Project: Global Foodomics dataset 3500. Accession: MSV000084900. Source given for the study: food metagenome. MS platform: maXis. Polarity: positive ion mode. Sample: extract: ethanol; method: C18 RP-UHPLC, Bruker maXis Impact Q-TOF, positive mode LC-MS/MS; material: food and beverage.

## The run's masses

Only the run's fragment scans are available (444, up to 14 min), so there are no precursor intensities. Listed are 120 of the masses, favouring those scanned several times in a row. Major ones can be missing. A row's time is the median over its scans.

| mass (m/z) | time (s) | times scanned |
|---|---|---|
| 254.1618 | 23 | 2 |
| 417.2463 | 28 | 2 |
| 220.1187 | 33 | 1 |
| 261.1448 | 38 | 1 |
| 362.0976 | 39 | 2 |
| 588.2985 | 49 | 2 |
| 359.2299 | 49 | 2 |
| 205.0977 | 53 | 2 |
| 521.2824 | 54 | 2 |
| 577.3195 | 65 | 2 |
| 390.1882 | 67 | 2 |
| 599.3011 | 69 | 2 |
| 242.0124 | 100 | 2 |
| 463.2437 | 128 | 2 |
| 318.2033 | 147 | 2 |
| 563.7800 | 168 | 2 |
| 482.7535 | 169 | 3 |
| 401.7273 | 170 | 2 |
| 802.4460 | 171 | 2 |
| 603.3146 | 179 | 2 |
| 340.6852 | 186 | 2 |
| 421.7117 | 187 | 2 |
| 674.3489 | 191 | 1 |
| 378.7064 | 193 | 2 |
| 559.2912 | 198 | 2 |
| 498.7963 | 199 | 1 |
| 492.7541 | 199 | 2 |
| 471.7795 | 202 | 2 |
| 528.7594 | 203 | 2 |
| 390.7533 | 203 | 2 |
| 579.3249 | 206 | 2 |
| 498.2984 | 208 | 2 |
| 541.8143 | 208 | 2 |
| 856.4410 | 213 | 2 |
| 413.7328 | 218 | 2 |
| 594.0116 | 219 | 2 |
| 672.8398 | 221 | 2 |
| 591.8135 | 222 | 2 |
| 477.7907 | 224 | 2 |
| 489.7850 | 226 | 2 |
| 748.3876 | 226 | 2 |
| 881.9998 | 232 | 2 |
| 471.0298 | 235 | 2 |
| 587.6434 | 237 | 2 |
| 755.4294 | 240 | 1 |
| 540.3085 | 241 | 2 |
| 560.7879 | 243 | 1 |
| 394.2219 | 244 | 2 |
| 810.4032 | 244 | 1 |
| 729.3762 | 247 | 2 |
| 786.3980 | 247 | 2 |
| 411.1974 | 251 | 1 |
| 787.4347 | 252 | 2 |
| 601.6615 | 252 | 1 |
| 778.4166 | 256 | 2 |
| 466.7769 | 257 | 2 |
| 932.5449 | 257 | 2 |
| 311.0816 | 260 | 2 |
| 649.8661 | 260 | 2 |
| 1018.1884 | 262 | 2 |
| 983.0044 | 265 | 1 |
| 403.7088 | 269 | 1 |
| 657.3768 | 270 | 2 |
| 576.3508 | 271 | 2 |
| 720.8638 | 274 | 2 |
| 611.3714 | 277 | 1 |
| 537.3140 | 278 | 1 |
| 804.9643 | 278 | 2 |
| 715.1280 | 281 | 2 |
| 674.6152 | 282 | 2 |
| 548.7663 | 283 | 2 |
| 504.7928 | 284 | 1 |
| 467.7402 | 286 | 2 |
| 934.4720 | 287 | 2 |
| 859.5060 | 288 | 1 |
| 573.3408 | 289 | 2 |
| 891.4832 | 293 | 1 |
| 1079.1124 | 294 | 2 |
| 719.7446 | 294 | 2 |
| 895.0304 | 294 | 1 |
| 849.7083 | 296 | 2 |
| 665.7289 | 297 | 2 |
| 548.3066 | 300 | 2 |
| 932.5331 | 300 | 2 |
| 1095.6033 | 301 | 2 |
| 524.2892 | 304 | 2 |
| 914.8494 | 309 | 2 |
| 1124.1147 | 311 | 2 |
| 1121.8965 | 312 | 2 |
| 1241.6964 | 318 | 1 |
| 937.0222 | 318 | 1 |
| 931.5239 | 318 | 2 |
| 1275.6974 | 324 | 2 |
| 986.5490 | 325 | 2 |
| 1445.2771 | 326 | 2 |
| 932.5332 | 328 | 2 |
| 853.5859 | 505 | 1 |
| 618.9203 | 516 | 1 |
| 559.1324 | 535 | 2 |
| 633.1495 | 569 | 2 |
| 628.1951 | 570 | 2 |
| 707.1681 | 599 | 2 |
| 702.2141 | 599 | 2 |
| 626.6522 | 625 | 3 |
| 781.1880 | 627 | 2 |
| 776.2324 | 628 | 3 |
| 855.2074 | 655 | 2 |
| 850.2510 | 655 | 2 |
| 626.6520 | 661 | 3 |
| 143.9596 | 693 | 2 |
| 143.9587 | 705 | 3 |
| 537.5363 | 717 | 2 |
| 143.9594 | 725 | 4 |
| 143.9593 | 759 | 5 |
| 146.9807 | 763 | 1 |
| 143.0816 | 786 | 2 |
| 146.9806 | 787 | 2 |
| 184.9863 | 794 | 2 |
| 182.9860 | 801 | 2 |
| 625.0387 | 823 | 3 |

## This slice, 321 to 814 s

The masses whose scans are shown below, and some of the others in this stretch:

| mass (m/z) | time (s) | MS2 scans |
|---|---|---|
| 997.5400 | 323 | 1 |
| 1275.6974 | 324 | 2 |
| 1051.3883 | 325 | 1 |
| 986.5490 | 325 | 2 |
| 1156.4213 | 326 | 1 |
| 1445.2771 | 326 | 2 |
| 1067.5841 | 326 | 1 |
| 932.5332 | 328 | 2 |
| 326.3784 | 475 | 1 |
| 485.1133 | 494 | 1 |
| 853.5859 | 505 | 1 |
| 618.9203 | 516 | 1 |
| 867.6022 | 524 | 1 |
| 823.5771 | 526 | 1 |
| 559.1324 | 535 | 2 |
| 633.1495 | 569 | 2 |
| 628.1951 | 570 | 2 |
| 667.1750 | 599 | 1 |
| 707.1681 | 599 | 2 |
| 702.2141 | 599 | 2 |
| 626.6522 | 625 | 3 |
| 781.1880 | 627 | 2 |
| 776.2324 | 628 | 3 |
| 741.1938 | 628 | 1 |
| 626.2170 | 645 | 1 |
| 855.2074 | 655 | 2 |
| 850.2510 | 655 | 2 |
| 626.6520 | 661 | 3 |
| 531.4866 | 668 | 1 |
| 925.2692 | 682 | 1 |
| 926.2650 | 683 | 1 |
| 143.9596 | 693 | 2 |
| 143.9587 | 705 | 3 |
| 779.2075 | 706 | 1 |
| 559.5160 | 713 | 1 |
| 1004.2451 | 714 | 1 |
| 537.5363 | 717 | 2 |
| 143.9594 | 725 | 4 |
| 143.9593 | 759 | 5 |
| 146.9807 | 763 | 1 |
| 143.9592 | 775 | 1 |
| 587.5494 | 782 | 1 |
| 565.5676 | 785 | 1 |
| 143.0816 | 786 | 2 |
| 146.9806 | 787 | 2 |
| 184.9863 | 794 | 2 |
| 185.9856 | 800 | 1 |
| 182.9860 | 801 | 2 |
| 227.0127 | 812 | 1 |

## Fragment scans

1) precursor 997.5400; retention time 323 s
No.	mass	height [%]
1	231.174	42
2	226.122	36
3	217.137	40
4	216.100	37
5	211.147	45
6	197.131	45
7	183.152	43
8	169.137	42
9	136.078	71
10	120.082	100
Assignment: No confident formula. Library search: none.

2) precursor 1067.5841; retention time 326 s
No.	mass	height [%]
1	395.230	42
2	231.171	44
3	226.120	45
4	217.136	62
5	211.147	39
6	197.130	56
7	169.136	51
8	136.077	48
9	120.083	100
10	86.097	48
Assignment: Tentative composition C52H79N10O14+.
Annotated peaks:
  231.171 C11H23N2O3+
  211.147 C16H19+
  86.097 C5H12N+

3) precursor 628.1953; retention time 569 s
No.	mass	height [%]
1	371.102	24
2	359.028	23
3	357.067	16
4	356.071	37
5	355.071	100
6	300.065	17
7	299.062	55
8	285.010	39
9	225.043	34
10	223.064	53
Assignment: Reads as siloxane background ion.

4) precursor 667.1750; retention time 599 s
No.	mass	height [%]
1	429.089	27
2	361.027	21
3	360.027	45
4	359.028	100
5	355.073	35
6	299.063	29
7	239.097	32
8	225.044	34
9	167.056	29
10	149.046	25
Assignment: Reads as siloxane background ion.

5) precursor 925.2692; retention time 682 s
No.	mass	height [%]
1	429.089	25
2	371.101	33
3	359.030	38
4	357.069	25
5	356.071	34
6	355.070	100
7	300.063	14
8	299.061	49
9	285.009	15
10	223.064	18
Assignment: Reads as siloxane background ion.

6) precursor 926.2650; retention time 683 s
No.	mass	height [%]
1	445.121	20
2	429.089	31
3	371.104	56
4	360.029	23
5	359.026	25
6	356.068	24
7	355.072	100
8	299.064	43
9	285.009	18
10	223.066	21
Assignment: Reads as siloxane background ion.

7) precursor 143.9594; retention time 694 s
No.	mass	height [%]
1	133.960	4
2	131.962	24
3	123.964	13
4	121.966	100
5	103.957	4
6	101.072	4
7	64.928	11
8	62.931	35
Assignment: Reads as inorganic or metal-containing ion.

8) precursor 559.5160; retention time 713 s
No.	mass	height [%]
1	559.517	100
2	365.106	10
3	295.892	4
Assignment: The ion is C34H68N2NaO2+. This ion alone may not settle the call.

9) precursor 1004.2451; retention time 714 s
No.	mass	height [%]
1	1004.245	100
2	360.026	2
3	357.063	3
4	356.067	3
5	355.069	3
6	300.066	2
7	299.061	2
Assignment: Reads as siloxane background ion.

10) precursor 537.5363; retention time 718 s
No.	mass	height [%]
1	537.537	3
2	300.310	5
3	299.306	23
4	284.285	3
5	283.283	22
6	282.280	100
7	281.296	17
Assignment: [M+H]+ of C34H68N2O2; a weak lead is N-[2-(hexadecanoylamino)ethyl]hexadecanamide, CCCCCCCCCCCCCCCC(=O)NCCNC(=O)CCCCCCCCCCCCCCC or something close to it.
Annotated peaks:
  537.537 C34H69N2O2+ precursor
  299.306 C18H39N2O+
  282.280 C18H36NO+
  281.296 C18H37N2+

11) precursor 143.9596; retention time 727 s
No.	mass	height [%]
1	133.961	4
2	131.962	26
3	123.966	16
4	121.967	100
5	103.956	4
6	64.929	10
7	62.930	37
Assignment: Reads as inorganic or metal-containing ion.

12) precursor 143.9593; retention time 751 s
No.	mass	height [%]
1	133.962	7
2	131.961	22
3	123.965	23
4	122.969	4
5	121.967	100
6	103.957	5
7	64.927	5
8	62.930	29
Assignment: Reads as inorganic or metal-containing ion.

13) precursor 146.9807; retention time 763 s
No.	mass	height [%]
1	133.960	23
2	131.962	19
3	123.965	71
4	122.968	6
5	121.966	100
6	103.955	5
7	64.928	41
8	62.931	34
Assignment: Reads as inorganic or metal-containing ion.

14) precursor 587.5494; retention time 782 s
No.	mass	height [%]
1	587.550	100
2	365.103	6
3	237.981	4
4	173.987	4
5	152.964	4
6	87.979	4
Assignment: The ion is C36H72N2NaO2+. This ion alone may not settle the call.

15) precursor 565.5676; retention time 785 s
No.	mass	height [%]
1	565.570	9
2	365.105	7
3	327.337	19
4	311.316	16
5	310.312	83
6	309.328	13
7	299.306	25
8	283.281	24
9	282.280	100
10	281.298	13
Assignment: [M+H]+ of C36H72N2O2; a weak lead is N-[2-(hexadecanoylamino)ethyl]octadecanamide, CCCCCCCCCCCCCCCCCC(=O)NCCNC(=O)CCCCCCCCCCCCCCC or something close to it. Likely class: Fatty Acyls.
Annotated peaks:
  565.570 C36H73N2O2+ precursor
  327.337 C20H43N2O+
  310.312 C20H40NO+
  309.328 C20H41N2+
  299.306 C18H39N2O+
  282.280 C18H36NO+

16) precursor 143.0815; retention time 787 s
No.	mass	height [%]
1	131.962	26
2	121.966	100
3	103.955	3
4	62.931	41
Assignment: Tentative composition C6H11N2O2+. Much of the strong signal is not assigned to this ion.

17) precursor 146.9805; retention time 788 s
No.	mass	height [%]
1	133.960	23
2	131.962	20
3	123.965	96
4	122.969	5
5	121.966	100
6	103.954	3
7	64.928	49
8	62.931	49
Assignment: Reads as inorganic or metal-containing ion.

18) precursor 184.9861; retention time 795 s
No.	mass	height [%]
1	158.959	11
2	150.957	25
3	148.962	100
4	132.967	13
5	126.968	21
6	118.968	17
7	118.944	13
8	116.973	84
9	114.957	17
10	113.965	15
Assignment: Reads as inorganic or metal-containing ion.

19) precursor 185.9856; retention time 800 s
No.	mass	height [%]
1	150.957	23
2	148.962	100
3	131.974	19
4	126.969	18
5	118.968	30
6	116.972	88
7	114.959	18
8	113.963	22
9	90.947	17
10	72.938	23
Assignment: Reads as inorganic or metal-containing ion.

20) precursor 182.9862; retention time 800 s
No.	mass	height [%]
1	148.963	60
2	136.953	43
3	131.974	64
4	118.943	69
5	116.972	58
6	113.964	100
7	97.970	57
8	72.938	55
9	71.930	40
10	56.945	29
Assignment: Reads as inorganic or metal-containing ion.

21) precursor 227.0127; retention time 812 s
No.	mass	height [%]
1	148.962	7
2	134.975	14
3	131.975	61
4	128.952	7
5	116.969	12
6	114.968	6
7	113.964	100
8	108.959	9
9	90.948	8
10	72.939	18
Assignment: Reads as inorganic or metal-containing ion.

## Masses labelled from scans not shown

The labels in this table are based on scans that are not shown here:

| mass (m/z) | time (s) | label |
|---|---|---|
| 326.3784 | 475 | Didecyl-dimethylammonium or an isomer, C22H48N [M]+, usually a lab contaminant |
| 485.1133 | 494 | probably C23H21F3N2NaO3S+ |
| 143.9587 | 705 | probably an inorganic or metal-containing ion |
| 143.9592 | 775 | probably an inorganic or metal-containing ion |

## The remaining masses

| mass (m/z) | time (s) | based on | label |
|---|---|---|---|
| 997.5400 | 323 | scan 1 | unlabelled |
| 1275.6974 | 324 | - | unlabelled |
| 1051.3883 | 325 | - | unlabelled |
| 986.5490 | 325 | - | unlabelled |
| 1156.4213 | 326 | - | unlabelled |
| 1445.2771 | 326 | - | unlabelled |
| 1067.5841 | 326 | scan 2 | tentatively C52H79N10O14+ |
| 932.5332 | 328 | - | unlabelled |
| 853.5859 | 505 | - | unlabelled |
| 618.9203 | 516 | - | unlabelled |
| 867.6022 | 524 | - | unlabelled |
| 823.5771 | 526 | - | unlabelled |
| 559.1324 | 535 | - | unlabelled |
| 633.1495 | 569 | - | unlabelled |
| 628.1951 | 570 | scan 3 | probably a siloxane background ion |
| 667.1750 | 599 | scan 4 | probably a siloxane background ion |
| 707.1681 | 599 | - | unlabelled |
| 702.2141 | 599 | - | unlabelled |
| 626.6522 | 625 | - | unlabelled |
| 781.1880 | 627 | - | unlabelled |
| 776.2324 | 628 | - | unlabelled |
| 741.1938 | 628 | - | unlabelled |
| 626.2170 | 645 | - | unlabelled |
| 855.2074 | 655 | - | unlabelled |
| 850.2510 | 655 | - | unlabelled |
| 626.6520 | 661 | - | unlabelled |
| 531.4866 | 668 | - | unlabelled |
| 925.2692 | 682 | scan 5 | probably a siloxane background ion |
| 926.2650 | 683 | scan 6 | probably a siloxane background ion |
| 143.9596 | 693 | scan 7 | probably an inorganic or metal-containing ion |
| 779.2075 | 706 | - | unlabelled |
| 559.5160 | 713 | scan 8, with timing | probably [M+Na]+ of the molecule that gives 537.5363 (tentatively N-[2-(hexadecanoylamino)ethyl]hexadecanamide or an isomer), usually a lab contaminant |
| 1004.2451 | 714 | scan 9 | probably a siloxane background ion |
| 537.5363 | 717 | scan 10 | tentatively N-[2-(hexadecanoylamino)ethyl]hexadecanamide or an isomer, C34H68N2O2 [M+H]+, usually a lab contaminant |
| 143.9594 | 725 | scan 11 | probably an inorganic or metal-containing ion |
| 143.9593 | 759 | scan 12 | probably an inorganic or metal-containing ion |
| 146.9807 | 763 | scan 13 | probably an inorganic or metal-containing ion |
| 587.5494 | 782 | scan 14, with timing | probably [M+Na]+ of the molecule that gives 565.5676 (tentatively N-[2-(hexadecanoylamino)ethyl]octadecanamide or an isomer), usually a lab contaminant |
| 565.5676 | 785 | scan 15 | tentatively N-[2-(hexadecanoylamino)ethyl]octadecanamide or an isomer, C36H72N2O2 [M+H]+, usually a lab contaminant |
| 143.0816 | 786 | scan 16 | tentatively C6H11N2O2+ (the spectrum may be mixed) |
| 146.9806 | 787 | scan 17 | probably an inorganic or metal-containing ion |
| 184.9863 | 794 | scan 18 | probably an inorganic or metal-containing ion |
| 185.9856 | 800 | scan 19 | probably an inorganic or metal-containing ion |
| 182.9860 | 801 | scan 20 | probably an inorganic or metal-containing ion |
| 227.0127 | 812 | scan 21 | probably an inorganic or metal-containing ion |

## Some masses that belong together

- At 717 s, 2 masses probably come from one molecule, tentatively N-[2-(hexadecanoylamino)ethyl]hexadecanamide or an isomer (C34H68N2O2), usually a lab contaminant: 537.5363 [M+H]+ and 559.5160 [M+Na]+.
- At 785 s, 2 masses probably come from one molecule, tentatively N-[2-(hexadecanoylamino)ethyl]octadecanamide or an isomer (C36H72N2O2), usually a lab contaminant: 565.5676 [M+H]+ and 587.5494 [M+Na]+.